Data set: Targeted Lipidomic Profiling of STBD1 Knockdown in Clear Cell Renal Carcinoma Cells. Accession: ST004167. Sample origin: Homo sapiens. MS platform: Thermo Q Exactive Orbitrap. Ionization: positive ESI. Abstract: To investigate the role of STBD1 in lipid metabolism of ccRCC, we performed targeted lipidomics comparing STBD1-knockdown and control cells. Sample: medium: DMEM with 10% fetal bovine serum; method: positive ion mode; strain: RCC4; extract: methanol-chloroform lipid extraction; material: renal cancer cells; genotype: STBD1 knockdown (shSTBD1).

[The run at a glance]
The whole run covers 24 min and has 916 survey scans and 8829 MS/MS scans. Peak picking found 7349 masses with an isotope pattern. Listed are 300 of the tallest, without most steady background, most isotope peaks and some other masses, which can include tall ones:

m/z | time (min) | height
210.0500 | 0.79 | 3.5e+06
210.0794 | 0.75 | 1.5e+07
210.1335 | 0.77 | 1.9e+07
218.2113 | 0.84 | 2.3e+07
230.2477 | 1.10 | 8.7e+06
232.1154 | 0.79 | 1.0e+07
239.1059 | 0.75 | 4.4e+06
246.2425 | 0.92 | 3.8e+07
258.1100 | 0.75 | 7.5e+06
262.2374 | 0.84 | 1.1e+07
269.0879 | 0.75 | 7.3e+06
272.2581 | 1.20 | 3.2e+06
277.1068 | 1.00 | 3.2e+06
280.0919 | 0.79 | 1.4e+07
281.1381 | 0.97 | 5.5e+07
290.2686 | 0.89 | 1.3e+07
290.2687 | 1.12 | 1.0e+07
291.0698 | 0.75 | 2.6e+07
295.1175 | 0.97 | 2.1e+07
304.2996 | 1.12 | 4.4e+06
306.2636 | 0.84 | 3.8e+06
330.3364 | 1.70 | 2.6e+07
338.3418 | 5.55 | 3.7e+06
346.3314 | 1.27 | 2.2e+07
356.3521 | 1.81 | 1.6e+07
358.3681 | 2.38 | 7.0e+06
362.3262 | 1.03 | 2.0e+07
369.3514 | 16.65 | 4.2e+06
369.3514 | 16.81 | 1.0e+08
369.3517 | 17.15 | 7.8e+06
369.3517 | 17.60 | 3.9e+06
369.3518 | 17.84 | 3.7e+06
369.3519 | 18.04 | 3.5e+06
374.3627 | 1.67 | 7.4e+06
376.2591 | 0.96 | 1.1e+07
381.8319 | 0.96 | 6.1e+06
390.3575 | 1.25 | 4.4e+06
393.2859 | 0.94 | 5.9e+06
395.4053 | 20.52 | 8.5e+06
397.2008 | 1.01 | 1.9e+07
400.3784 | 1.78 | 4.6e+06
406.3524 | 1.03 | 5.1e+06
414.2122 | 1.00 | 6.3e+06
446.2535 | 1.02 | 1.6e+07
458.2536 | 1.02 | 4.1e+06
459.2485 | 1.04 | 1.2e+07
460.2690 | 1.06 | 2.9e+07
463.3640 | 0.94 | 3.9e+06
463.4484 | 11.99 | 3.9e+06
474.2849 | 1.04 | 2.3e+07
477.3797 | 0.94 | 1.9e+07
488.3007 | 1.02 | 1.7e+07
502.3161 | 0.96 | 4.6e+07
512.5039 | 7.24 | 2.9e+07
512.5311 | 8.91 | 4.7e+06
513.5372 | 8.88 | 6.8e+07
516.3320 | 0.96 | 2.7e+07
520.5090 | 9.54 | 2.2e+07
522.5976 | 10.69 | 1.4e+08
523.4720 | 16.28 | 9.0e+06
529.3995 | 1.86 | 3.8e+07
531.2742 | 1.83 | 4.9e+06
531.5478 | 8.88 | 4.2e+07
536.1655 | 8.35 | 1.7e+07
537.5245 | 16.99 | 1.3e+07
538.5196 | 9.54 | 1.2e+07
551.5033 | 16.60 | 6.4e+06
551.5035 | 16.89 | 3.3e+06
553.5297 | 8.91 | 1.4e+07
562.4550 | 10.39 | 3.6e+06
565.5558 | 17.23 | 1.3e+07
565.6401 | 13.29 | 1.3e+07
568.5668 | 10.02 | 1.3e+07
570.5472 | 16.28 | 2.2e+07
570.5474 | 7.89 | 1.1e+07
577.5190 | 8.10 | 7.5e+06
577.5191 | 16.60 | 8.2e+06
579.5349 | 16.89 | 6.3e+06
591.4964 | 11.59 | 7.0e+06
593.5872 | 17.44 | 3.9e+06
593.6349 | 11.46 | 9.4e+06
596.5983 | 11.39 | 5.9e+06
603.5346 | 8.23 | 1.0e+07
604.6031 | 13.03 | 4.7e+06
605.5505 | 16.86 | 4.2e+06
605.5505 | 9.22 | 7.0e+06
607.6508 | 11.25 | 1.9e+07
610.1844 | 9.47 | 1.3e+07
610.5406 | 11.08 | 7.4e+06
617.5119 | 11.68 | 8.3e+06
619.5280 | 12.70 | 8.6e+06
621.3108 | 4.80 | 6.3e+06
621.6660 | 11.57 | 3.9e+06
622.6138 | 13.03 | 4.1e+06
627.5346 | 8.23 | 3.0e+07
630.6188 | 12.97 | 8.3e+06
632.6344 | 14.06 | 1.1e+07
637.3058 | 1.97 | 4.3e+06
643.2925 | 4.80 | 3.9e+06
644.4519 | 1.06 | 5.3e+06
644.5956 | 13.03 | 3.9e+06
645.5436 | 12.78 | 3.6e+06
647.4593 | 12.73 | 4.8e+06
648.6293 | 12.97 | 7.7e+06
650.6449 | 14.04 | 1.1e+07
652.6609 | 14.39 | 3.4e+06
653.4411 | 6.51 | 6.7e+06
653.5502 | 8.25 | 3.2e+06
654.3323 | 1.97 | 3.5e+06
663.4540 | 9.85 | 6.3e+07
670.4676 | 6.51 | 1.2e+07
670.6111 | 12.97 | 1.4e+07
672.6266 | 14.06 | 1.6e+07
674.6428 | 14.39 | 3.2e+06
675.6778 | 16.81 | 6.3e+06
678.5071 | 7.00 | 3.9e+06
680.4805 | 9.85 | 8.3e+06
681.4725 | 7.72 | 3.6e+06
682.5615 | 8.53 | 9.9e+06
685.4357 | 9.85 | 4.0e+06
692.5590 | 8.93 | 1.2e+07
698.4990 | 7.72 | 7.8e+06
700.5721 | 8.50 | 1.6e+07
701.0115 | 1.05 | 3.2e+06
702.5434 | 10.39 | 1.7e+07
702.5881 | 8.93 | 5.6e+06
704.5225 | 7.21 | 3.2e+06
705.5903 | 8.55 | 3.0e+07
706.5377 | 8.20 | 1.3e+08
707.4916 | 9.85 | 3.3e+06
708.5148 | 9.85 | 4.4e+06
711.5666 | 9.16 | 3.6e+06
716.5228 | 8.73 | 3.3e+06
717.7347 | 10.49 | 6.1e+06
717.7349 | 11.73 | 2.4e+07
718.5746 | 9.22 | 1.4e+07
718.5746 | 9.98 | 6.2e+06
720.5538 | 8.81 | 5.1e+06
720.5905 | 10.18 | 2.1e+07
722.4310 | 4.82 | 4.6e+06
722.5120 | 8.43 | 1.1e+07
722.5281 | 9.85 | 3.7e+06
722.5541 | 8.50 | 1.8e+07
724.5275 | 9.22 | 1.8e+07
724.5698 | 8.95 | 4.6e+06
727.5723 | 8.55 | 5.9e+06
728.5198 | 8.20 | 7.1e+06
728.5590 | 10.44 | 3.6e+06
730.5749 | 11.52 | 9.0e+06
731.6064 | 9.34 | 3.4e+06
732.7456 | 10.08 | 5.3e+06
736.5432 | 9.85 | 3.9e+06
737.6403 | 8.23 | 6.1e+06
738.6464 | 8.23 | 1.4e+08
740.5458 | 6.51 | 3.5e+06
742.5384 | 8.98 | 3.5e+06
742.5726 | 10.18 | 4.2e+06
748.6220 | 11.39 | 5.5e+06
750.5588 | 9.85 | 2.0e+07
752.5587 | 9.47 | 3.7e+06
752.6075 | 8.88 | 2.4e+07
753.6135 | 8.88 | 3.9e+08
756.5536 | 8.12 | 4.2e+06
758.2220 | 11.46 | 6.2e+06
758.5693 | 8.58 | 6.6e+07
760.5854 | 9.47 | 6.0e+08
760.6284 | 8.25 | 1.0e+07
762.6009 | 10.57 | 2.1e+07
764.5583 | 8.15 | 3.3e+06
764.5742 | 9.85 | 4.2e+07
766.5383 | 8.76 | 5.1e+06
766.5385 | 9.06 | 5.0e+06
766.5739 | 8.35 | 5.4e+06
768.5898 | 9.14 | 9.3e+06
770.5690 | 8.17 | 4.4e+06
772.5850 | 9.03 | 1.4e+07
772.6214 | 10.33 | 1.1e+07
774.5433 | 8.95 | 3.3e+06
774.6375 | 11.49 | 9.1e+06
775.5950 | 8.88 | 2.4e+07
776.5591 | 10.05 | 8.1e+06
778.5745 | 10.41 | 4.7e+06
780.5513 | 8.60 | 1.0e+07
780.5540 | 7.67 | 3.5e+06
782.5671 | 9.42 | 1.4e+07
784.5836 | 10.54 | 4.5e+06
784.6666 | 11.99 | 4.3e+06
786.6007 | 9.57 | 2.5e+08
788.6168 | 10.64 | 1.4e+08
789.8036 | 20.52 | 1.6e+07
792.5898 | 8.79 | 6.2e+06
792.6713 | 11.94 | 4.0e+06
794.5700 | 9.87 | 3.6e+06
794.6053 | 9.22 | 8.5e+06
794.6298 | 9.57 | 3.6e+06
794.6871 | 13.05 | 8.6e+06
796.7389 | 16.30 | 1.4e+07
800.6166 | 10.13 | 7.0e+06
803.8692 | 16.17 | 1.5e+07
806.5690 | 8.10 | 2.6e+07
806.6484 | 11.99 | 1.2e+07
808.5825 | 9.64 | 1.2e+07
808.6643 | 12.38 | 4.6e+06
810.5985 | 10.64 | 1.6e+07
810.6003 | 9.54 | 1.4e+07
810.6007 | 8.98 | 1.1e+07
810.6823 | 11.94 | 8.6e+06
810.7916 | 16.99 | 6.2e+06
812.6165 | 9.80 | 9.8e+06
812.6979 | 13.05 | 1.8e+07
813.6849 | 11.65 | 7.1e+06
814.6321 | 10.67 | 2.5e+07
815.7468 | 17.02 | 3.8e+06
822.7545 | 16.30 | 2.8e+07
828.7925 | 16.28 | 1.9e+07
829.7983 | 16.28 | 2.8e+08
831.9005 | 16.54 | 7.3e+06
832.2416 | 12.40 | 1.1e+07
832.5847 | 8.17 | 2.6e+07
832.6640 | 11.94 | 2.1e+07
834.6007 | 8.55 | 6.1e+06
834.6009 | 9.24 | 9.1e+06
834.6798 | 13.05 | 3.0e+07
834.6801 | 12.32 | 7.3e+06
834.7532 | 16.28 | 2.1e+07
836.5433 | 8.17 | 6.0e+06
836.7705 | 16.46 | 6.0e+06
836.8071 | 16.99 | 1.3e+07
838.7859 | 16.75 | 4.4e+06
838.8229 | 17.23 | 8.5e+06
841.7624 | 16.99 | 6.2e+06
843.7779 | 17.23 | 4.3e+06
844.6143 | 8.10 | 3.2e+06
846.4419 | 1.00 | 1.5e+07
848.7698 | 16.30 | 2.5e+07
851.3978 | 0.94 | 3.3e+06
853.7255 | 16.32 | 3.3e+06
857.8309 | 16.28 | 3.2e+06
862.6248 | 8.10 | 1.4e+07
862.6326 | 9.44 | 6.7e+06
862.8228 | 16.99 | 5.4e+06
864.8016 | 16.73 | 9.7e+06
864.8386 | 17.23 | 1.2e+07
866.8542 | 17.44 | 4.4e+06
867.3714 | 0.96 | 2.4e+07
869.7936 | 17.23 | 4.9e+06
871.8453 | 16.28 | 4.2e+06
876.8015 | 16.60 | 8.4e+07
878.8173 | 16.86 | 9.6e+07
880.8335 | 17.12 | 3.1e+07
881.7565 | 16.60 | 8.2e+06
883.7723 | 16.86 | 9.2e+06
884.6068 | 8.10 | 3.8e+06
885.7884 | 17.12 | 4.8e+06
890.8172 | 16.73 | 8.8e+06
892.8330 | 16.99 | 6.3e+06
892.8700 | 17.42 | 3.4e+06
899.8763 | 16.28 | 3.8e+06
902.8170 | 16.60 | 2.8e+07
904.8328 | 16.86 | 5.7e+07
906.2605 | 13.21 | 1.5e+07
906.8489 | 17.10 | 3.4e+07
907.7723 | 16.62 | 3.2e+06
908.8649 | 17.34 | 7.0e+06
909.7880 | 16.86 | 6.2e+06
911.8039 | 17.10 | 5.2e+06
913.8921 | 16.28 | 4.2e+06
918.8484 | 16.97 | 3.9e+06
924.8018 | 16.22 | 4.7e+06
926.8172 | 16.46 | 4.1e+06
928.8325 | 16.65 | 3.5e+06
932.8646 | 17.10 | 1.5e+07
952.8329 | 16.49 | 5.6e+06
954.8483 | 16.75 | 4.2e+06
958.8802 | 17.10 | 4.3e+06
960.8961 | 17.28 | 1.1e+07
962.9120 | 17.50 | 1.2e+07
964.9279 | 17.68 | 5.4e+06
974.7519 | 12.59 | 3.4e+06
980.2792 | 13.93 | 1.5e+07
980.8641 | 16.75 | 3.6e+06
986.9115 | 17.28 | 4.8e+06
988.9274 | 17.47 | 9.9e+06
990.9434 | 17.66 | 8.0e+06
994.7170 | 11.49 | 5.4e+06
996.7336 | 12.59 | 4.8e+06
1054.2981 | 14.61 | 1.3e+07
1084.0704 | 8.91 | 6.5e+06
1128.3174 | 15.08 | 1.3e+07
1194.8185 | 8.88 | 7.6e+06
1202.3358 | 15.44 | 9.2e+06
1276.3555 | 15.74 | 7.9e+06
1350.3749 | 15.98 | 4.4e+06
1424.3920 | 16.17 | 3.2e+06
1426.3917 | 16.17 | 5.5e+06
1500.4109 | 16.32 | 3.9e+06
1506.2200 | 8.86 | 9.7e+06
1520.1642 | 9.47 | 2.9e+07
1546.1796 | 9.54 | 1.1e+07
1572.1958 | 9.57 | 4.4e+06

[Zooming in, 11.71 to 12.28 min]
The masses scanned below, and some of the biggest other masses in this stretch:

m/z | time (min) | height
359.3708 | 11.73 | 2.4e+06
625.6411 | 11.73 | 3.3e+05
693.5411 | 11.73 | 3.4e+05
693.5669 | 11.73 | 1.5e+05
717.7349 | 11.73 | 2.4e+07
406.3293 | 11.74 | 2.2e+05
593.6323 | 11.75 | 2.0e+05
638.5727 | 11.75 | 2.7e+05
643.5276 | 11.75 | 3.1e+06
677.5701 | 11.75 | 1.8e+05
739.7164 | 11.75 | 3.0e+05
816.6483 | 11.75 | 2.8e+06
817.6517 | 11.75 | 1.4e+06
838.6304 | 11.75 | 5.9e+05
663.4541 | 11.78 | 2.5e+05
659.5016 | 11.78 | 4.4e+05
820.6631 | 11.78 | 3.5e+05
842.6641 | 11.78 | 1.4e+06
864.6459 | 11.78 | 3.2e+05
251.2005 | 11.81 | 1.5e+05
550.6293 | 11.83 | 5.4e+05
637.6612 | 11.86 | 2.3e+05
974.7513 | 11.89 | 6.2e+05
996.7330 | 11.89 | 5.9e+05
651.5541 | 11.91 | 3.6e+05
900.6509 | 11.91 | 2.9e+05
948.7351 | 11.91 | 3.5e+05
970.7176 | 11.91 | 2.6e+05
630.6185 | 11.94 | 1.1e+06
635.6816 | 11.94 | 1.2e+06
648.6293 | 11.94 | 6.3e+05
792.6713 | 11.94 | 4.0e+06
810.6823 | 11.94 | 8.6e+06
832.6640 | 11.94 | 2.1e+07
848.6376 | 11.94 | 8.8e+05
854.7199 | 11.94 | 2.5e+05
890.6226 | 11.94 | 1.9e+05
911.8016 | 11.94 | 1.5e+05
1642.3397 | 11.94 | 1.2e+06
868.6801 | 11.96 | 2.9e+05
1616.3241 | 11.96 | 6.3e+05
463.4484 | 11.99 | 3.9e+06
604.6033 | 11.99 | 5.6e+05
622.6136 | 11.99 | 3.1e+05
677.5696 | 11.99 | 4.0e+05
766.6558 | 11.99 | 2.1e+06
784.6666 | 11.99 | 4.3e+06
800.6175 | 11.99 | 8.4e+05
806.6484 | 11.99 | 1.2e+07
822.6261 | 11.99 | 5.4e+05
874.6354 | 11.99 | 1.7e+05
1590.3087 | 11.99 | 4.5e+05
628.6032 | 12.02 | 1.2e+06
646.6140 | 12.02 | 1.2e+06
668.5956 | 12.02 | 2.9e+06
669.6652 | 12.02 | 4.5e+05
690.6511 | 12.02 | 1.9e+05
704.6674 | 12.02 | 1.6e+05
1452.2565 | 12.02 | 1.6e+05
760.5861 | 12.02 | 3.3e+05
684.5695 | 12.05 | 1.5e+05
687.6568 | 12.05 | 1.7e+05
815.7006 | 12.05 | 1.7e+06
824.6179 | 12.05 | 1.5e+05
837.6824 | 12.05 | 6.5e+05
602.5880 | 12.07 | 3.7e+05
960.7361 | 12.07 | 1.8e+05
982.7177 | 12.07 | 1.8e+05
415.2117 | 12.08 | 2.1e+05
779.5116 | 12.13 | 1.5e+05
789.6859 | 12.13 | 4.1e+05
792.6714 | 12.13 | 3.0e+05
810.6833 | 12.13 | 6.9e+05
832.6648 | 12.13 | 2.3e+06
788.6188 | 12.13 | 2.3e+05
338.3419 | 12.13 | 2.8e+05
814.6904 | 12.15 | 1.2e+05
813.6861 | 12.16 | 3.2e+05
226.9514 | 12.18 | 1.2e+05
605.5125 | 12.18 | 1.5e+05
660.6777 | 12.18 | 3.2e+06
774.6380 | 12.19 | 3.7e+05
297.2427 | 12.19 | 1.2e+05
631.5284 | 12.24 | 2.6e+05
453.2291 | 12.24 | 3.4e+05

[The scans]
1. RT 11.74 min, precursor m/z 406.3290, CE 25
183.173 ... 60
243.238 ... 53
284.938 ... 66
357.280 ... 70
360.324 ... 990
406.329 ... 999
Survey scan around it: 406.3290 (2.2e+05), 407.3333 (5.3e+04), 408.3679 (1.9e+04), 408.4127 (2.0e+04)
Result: Composition C23H45NNaO3+; not identified further.

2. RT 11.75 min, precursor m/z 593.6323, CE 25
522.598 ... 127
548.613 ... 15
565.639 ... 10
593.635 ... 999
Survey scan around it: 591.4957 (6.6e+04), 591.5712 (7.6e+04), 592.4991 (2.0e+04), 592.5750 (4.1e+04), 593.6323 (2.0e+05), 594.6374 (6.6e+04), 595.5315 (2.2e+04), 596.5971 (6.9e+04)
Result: Ion formula probably C39H81N2O+.

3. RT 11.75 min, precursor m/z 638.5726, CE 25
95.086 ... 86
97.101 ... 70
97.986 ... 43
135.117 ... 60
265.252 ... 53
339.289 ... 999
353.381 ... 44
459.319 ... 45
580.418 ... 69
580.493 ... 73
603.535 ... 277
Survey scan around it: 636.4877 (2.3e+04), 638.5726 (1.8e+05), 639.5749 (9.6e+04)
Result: Peaks explained: 135.117 C10H15+, 97.101 C7H13+, 95.086 C7H11+. [M+NH4]+ of DG 18:1_18:1, C39H72O5 (rule-based lipid annotation).

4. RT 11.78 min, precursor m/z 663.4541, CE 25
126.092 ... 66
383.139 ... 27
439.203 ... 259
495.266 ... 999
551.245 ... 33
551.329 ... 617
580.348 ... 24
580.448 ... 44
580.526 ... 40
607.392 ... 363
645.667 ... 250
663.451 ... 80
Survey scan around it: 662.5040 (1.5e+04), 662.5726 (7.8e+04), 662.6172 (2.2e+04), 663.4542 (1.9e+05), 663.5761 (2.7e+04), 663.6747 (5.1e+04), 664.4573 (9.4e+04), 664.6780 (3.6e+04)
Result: Likely Tris(2,4-di-tert-butylphenyl)phosphate, CC(C)(C)c1ccc(OP(=O)(Oc2ccc(C(C)(C)C)cc2C(C)(C)C)Oc2ccc(C(C)(C)C)cc2C(C)(C)C)c(C(C)(C)C)c1 (C42H63O4P, [M+H]+).

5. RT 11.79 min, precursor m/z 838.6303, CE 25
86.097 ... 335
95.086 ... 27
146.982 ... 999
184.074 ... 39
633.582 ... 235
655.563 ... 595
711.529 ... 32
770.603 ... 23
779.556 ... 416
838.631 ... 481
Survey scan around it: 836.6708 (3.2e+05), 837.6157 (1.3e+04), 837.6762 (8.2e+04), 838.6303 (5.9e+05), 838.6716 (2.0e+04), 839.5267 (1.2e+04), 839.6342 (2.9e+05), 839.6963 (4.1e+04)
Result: Lipid PC 38:1 (C46H90NO8P, [M+Na]+); chains and positions are not fixed. Another ion of the same compound would help confirm this. Confidence 0.92.

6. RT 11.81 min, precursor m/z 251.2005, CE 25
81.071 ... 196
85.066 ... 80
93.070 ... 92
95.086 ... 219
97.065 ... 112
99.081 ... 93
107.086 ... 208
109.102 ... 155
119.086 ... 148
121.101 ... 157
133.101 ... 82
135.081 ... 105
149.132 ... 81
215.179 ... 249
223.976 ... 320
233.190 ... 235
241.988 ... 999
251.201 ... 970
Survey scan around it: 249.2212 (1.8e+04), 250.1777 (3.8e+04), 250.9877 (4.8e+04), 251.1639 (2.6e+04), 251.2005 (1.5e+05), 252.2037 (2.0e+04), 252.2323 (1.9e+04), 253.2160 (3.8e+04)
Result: Fragment formulas: 107.086 C8H11+, 95.086 C7H11+. Composition C16H27O2+; not identified further.

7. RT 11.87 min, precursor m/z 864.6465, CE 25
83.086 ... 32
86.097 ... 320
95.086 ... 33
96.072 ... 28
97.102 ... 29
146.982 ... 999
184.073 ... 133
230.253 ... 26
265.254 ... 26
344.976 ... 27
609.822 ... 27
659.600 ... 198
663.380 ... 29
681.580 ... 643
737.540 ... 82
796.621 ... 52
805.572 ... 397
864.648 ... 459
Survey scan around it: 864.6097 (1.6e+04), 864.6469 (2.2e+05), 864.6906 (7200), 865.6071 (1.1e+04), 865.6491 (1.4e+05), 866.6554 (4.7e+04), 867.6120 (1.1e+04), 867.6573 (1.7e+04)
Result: Assigned ions: 796.621 C44H88NNaO7P+, 659.600 C43H79O4+, 146.982 C2H5NaO4P+, 86.097 C5H12N+. Ion C48H92NNaO8P+, likely [M+Na]+ of C48H92NO8P; structure open. Confidence 0.86. Class: Glycerophospholipids.

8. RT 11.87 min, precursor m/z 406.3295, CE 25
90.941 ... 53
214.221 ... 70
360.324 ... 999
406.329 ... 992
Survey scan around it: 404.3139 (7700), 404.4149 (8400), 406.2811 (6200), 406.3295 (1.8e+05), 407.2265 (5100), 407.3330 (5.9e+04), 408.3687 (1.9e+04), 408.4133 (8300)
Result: Ion formula probably C23H45NNaO3+.

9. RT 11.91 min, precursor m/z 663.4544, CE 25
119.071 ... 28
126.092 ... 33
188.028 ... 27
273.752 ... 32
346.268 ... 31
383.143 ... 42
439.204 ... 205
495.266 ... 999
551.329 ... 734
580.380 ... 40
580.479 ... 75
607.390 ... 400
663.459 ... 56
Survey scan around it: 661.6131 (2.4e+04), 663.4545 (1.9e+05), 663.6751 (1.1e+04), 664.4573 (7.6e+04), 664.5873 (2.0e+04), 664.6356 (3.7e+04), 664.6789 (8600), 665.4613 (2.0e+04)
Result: Peaks explained: 439.204 C26H32O4P+, 383.143 C22H24O4P+. Likely Tris(2,4-di-tert-butylphenyl)phosphate, CC(C)(C)c1ccc(OP(=O)(Oc2ccc(C(C)(C)C)cc2C(C)(C)C)Oc2ccc(C(C)(C)C)cc2C(C)(C)C)c(C(C)(C)C)c1 (C42H63O4P, [M+H]+).

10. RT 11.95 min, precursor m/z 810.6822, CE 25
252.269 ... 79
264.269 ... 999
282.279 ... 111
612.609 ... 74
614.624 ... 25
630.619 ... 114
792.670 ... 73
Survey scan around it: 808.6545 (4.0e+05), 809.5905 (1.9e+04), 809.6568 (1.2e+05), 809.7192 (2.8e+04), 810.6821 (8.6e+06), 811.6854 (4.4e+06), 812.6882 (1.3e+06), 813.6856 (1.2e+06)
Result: HexCer 18:1;O2/24:1, C48H91NO8, [M+H]+; hexosylceramide by its class-specific fragments.

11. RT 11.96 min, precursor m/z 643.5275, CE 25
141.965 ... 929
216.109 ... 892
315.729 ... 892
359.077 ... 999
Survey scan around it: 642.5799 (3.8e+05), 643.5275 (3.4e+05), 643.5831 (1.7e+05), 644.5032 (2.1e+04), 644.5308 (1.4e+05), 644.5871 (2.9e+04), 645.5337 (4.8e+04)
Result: This mass peaks at the same time as that of scan 3, and the two masses fit one molecule, C39H72O5, as [M+NH4]+ there and [M+Na]+ here. That would make the ion C39H72NaO5+.

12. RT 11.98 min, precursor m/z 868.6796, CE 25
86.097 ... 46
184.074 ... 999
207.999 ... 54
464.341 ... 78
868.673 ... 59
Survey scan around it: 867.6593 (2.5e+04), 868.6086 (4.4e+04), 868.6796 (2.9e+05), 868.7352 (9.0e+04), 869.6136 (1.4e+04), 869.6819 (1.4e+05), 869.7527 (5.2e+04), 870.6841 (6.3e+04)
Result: Fragment formulas: 184.074 C5H15NO4P+, 86.097 C5H12N+. Level 3: PC 42:3 | C50H94NO8P | [M+H]+.

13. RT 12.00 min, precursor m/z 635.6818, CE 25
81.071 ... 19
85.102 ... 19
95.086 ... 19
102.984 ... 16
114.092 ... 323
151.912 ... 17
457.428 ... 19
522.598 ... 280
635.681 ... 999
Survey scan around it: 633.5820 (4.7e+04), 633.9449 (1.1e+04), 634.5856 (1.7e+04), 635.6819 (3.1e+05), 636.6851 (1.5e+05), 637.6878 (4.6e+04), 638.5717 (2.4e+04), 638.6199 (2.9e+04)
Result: Low-mass fragments fit 114.092 C6H12NO+, 95.086 C7H11+, 85.102 C6H13+, 81.071 C6H9+.

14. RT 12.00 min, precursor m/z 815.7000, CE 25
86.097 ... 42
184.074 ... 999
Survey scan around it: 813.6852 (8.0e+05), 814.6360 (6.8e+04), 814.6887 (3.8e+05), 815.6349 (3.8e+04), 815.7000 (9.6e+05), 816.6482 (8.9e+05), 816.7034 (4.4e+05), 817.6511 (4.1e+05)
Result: Peaks explained: 184.074 C5H15NO4P+, 86.097 C5H12N+. Lipid SM 42:1;O2 (C47H95N2O6P, [M+H]+); chains and positions are not fixed. Confidence 0.92.

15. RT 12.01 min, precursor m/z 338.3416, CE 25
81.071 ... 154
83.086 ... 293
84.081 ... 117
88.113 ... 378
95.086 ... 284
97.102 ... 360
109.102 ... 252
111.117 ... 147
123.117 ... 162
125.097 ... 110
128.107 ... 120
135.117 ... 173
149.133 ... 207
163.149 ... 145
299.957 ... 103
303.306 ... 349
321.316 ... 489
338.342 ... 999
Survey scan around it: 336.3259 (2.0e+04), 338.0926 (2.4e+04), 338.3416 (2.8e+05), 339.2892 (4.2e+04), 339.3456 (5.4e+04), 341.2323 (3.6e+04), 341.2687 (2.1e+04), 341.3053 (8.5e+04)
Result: Fragment formulas: 303.306 C22H39+, 109.102 C8H13+, 97.102 C7H13+, 95.086 C7H11+, 88.113 C5H14N+, 83.086 C6H11+. Composition C22H44NO+; not identified further. Confidence 1.00. Class: Fatty Acyls.

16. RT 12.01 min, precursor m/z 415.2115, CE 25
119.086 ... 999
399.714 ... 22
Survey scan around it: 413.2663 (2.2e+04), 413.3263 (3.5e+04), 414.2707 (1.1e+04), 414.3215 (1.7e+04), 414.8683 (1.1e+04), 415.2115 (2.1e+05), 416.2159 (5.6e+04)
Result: Composition C24H31O6+; not identified further. Confidence 0.92.

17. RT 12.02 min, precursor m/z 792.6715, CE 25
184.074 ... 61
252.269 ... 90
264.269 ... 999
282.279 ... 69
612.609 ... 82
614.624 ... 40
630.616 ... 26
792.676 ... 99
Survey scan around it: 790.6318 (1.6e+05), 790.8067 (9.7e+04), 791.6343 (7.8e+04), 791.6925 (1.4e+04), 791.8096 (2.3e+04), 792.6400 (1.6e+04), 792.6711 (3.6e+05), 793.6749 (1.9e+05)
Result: Elutes with scan 10, and the two masses fit one molecule, C48H91NO8, as [M+H]+ there and [M+H-H2O]+ here. That would make the ion C48H90NO7+.

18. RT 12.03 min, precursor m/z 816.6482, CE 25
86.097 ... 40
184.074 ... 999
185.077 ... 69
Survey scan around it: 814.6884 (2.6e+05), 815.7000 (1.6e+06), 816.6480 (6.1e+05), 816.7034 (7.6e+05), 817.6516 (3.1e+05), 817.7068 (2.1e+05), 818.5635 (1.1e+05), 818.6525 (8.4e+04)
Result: This mass peaks at the same time as that of scan 5, and together they fit one molecule, C46H90NO8P, as [M+Na]+ there and [M+H]+ here. The ion is then C46H91NO8P+.

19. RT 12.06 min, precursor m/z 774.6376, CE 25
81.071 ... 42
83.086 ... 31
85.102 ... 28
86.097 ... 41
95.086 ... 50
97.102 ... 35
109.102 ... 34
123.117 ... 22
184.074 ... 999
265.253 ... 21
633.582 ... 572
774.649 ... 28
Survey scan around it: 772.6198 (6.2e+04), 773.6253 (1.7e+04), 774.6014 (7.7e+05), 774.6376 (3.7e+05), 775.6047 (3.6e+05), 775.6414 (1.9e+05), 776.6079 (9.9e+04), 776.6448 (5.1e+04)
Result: Peaks explained: 184.074 C5H15NO4P+, 95.086 C7H11+. Ion C44H89NO7P+, likely [M+H]+ of C44H88NO7P; structure open. Confidence 0.96. Class: Glycerophospholipids.

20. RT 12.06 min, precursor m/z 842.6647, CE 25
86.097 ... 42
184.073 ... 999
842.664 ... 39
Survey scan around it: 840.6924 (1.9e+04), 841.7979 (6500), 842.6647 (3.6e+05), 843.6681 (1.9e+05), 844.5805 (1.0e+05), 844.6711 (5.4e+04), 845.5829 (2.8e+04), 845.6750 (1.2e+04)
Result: Elutes with scan 7, and together they fit one molecule, C48H92NO8P, as [M+Na]+ there and [M+H]+ here. Peaks explained: 184.073 C5H15NO4P+, 86.097 C5H12N+. Lipid: PC 40:2 (C48H92NO8P, [M+H]+).

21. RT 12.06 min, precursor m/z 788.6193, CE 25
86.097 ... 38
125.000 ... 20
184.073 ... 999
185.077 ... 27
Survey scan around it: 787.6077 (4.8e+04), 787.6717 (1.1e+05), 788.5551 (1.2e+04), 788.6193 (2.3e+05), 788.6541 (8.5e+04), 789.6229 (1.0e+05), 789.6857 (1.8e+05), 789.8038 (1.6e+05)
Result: Ion C44H87NO8P+, likely [M+H]+ of C44H86NO8P; structure open. Confidence 0.99. Class: Glycerophospholipids.

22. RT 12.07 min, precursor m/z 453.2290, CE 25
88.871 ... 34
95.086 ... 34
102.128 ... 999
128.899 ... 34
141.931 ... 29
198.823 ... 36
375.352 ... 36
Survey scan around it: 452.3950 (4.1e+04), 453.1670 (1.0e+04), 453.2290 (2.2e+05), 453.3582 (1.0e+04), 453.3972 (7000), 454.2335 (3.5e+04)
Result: Ranked ion formulas (unconfirmed): C28H29N4O2+ 0.12. Low-mass fragments fit 102.128 C6H16N+.

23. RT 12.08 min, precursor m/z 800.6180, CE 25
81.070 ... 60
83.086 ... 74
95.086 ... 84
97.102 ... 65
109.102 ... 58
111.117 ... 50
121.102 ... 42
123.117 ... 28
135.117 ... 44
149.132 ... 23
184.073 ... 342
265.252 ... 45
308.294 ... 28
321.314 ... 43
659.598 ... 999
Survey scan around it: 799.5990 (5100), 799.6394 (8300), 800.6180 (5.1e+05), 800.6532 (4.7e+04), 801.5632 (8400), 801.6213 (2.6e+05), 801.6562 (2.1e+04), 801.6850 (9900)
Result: Peaks explained: 184.073 C5H15NO4P+, 109.102 C8H13+, 97.102 C7H13+, 95.086 C7H11+, 83.086 C6H11+, 81.070 C6H9+. Composition C45H87NO8P+; not identified further.

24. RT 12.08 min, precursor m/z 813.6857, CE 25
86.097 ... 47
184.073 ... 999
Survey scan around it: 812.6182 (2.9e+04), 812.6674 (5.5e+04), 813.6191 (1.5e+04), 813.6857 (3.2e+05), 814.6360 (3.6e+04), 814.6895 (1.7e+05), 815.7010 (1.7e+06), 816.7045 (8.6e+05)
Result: Fragments: 184.073 C5H15NO4P+, 86.097 C5H12N+. SM 42:2;O2, C47H93N2O6P, [M+H]+; sphingomyelin by its class-specific fragments.

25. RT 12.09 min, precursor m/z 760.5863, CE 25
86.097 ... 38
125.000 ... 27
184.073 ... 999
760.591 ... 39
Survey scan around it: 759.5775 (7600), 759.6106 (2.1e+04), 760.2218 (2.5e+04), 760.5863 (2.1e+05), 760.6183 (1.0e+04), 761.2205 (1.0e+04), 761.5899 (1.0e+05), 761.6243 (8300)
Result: Ion C42H83NO8P+, likely [M+H]+ of C42H82NO8P; structure open. Confidence 0.94. Class: Glycerophospholipids.

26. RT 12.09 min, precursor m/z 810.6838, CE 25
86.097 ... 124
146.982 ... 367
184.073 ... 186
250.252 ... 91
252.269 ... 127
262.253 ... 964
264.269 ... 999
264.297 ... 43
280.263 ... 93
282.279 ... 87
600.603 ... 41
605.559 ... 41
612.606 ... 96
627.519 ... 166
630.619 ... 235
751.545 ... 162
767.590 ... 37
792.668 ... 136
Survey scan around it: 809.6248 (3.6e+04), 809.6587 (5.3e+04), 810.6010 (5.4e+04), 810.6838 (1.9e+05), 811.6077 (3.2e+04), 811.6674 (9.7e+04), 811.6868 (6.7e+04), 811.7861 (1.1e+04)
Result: hexosylceramide; HexCer 42:2;O2; C48H91NO8; [M+H]+.

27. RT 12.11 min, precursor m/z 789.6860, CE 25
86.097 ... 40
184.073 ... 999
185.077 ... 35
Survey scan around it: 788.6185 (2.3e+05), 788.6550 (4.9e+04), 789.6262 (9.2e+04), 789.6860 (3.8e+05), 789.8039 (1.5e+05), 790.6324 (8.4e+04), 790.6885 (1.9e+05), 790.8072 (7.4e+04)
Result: sphingomyelin; SM 40:0;O2; C45H93N2O6P; [M+H]+.

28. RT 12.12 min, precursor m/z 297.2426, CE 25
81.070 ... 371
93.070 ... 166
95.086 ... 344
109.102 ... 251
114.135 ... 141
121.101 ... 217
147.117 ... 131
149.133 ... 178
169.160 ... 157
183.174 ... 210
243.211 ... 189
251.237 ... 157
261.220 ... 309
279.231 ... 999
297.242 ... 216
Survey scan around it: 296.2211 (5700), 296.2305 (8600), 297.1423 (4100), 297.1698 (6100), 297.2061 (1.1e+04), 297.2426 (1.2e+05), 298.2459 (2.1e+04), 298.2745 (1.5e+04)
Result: Assigned ions: 95.086 C7H11+, 81.070 C6H9+. Composition C18H33O3+; not identified further. Confidence 1.00.

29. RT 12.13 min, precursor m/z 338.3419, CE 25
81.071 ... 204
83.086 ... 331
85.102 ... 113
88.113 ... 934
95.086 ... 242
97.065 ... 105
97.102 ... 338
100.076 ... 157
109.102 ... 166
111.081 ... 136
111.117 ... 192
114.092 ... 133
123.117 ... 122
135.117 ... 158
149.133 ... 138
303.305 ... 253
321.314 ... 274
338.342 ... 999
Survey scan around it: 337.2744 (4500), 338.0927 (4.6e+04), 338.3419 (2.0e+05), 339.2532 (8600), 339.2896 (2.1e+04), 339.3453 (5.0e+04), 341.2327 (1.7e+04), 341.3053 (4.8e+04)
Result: Fragment formulas: 97.102 C7H13+, 88.113 C5H14N+. Ion C22H44NO+, likely [M+H]+ of C22H43NO; structure open. Confidence 0.89. Class: Fatty Acyls.

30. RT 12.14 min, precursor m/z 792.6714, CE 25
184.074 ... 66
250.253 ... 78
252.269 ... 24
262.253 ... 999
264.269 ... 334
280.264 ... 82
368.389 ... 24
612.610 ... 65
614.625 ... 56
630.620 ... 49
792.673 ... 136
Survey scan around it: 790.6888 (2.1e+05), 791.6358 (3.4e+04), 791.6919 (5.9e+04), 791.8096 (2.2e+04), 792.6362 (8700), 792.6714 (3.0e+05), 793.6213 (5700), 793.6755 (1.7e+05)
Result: Appears at about the same time as scan 26, and the two masses fit one molecule, C48H91NO8, as [M+H]+ there and [M+H-H2O]+ here. That would make the ion C48H90NO7+.

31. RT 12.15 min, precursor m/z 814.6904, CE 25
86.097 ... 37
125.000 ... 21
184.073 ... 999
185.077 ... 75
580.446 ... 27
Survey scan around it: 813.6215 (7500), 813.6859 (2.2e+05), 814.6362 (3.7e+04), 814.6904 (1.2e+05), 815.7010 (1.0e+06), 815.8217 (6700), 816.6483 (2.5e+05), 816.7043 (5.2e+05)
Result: Lipid SM 42:2;O2 (C47H93N2O6P, [M+H]+); chains and positions are not fixed. The selected precursor is its M+1 isotope peak. Confidence 0.93.

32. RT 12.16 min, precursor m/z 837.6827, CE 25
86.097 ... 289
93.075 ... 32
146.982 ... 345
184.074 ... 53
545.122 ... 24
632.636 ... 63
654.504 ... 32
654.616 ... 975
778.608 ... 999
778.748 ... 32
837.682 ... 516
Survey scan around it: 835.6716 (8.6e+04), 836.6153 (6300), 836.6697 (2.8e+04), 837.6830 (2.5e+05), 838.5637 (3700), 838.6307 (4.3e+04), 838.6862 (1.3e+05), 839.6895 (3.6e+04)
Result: Elutes with scan 14, and the two masses fit one molecule, C47H95N2O6P, as [M+H]+ there and [M+Na]+ here. That would make the ion C47H95N2NaO6P+.

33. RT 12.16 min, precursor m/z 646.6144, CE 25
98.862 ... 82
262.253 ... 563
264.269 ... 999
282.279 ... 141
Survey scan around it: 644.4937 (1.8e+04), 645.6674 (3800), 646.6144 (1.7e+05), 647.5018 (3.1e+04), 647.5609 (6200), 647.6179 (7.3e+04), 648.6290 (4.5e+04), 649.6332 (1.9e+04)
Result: Composition C42H80NO3+; not identified further.

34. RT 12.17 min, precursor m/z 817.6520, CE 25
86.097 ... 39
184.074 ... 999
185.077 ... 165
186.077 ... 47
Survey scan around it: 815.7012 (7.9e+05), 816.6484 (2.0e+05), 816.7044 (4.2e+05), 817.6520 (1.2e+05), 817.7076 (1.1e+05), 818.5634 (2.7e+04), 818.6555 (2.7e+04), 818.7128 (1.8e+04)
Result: Lipid PC 38:1 (C46H90NO8P, [M+H]+); chains and positions are not fixed. The selected precursor is its M+1 isotope peak. Confidence 0.93.

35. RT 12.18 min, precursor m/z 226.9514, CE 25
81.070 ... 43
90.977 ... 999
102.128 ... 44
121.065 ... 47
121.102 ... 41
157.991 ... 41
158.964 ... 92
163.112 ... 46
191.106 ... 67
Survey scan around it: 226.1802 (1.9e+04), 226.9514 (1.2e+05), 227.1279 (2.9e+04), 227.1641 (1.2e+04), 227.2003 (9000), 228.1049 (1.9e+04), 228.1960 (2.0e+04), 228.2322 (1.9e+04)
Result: Likely salt cluster ion. Confidence 0.97.

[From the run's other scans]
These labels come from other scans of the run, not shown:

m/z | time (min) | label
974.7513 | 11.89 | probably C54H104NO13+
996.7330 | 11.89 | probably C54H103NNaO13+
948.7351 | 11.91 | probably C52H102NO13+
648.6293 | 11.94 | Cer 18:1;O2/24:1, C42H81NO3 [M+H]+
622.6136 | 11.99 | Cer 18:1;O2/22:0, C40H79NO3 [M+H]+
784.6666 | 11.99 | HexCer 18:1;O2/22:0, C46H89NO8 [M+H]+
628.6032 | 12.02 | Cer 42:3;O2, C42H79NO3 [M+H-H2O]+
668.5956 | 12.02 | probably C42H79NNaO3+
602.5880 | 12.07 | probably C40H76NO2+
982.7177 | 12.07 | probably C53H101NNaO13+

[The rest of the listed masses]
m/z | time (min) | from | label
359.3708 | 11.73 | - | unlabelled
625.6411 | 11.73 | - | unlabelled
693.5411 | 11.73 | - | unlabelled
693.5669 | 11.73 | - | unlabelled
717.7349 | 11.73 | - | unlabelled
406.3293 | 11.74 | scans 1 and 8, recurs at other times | probably C23H45NNaO3+ (perhaps background, or a peak's tail)
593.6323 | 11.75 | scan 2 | tentatively C39H81N2O+
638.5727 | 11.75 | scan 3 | DG 18:1_18:1, C39H72O5 [M+NH4]+
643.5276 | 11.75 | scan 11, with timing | probably [M+Na]+ of the molecule that gives 638.5727 (DG 18:1_18:1)
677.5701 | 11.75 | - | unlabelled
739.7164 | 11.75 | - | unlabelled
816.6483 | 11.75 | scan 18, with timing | probably [M+H]+ of the molecule that gives 838.6304 (likely PC 38:1)
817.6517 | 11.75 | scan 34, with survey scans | probably an isotope peak of 816.6483
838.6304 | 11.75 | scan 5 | likely PC 38:1, C46H90NO8P [M+Na]+
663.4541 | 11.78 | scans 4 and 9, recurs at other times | likely Tris(2,4-di-tert-butylphenyl)phosphate, C42H63O4P [M+H]+, usually a lab contaminant (perhaps background, or a peak's tail)
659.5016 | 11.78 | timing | probably [M+K]+ of the molecule that gives 638.5727 (DG 18:1_18:1)
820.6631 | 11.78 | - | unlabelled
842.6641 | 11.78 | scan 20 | PC 40:2, C48H92NO8P [M+H]+
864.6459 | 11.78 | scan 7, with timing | probably [M+Na]+ of the molecule that gives 842.6641 (PC 40:2)
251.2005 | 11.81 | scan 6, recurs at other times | probably C16H27O2+ (perhaps background, or a peak's tail)
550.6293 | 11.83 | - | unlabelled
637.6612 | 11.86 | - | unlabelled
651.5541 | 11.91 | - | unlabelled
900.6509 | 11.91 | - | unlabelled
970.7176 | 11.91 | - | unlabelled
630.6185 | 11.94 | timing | probably [M+H-H2O]+ of the molecule that gives 648.6293 (Cer 18:1;O2/24:1)
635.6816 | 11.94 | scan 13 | unlabelled
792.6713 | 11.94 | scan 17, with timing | probably [M+H-H2O]+ of the molecule that gives 810.6823 (HexCer 18:1;O2/24:1)
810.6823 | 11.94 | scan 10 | HexCer 18:1;O2/24:1, C48H91NO8 [M+H]+
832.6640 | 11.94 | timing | probably [M+Na]+ of the molecule that gives 810.6823 (HexCer 18:1;O2/24:1)
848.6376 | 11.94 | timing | probably [M+K]+ of the molecule that gives 810.6823 (HexCer 18:1;O2/24:1)
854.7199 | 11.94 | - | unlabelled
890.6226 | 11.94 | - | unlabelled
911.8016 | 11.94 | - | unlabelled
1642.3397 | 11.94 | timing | probably [2M+Na]+ of the molecule that gives 810.6823 (HexCer 18:1;O2/24:1)
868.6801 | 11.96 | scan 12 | PC 42:3, C50H94NO8P [M+H]+
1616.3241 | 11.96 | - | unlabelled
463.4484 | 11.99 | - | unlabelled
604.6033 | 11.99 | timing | probably [M+H-H2O]+ of the molecule that gives 622.6136 (Cer 18:1;O2/22:0)
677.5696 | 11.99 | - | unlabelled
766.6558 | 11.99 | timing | probably [M+H-H2O]+ of the molecule that gives 784.6666 (HexCer 18:1;O2/22:0)
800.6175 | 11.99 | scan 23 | probably C45H87NO8P+
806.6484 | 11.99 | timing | probably [M+Na]+ of the molecule that gives 784.6666 (HexCer 18:1;O2/22:0)
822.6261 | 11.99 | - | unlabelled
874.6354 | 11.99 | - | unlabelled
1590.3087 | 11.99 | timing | probably [2M+Na]+ of the molecule that gives 784.6666 (HexCer 18:1;O2/22:0)
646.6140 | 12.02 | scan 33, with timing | probably [M+H]+ of the molecule that gives 628.6032 (Cer 42:3;O2)
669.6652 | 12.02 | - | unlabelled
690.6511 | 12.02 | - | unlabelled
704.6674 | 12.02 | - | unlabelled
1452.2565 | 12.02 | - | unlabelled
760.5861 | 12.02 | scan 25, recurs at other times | probably C42H82NO8P [M+H]+ (perhaps background, or a peak's tail)
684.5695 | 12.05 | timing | probably [M+K]+ of the molecule that gives 628.6032 (Cer 42:3;O2)
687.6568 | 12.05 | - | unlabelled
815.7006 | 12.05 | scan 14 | SM 42:1;O2, C47H95N2O6P [M+H]+
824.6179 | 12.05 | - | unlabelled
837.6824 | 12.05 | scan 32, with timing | probably [M+Na]+ of the molecule that gives 815.7006 (SM 42:1;O2)
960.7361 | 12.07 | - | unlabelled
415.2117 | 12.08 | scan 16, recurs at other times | C24H31O6+ (perhaps background, or a peak's tail)
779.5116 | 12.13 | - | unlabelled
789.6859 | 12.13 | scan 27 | SM 40:0;O2, C45H93N2O6P [M+H]+
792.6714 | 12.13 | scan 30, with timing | probably [M+H-H2O]+ of the molecule that gives 810.6833 (HexCer 42:2;O2)
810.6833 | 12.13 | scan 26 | HexCer 42:2;O2, C48H91NO8 [M+H]+
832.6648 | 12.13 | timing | probably [M+Na]+ of the molecule that gives 810.6833 (HexCer 42:2;O2)
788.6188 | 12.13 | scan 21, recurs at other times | probably C44H86NO8P [M+H]+ (perhaps background, or a peak's tail)
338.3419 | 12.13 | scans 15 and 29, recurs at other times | probably C22H43NO [M+H]+ (perhaps background, or a peak's tail)
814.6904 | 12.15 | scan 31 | perhaps an isotope peak of C47H94N2O6P+
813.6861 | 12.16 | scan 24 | SM 42:2;O2, C47H93N2O6P [M+H]+
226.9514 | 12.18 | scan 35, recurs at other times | probably a salt cluster ion (perhaps background, or a peak's tail)
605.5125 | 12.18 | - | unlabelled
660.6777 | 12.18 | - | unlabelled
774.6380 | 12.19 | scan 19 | probably C44H88NO7P [M+H]+
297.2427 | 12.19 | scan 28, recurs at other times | C18H33O3+ (perhaps background, or a peak's tail)
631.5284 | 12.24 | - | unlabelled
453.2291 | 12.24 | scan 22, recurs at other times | unlabelled (perhaps background, or a peak's tail)

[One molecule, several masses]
- At 11.75 min, 2 masses probably come from one molecule, likely PC 38:1 (C46H90NO8P): 838.6304 [M+Na]+ and 816.6483 [M+H]+.
- At 11.75 min, 3 masses probably come from one molecule, DG 18:1_18:1 (C39H72O5): 638.5727 [M+NH4]+, 643.5276 [M+Na]+ and 659.5016 [M+K]+.
- At 11.78 min, 2 masses probably come from one molecule, PC 40:2 (C48H92NO8P): 842.6641 [M+H]+ and 864.6459 [M+Na]+.
- At 11.94 min, 5 masses probably come from one molecule, HexCer 18:1;O2/24:1 (C48H91NO8): 810.6823 [M+H]+, 832.6640 [M+Na]+, 848.6376 [M+K]+, 792.6713 [M+H-H2O]+ and 1642.3397 [2M+Na]+.
- At 11.94 min, 2 masses probably come from one molecule, Cer 18:1;O2/24:1 (C42H81NO3): 648.6293 [M+H]+ and 630.6185 [M+H-H2O]+.
- At 11.99 min, 4 masses probably come from one molecule, HexCer 18:1;O2/22:0 (C46H89NO8): 784.6666 [M+H]+, 806.6484 [M+Na]+, 766.6558 [M+H-H2O]+ and 1590.3087 [2M+Na]+.
- At 11.99 min, 2 masses probably come from one molecule, Cer 18:1;O2/22:0 (C40H79NO3): 622.6136 [M+H]+ and 604.6033 [M+H-H2O]+.
- At 12.02 min, 3 masses probably come from one molecule, Cer 42:3;O2 (C42H79NO3): 628.6032 [M+H-H2O]+, 646.6140 [M+H]+ and 684.5695 [M+K]+.
- At 12.05 min, 2 masses probably come from one molecule, SM 42:1;O2 (C47H95N2O6P): 815.7006 [M+H]+ and 837.6824 [M+Na]+.
- At 12.13 min, 3 masses probably come from one molecule, HexCer 42:2;O2 (C48H91NO8): 810.6833 [M+H]+, 832.6648 [M+Na]+ and 792.6714 [M+H-H2O]+.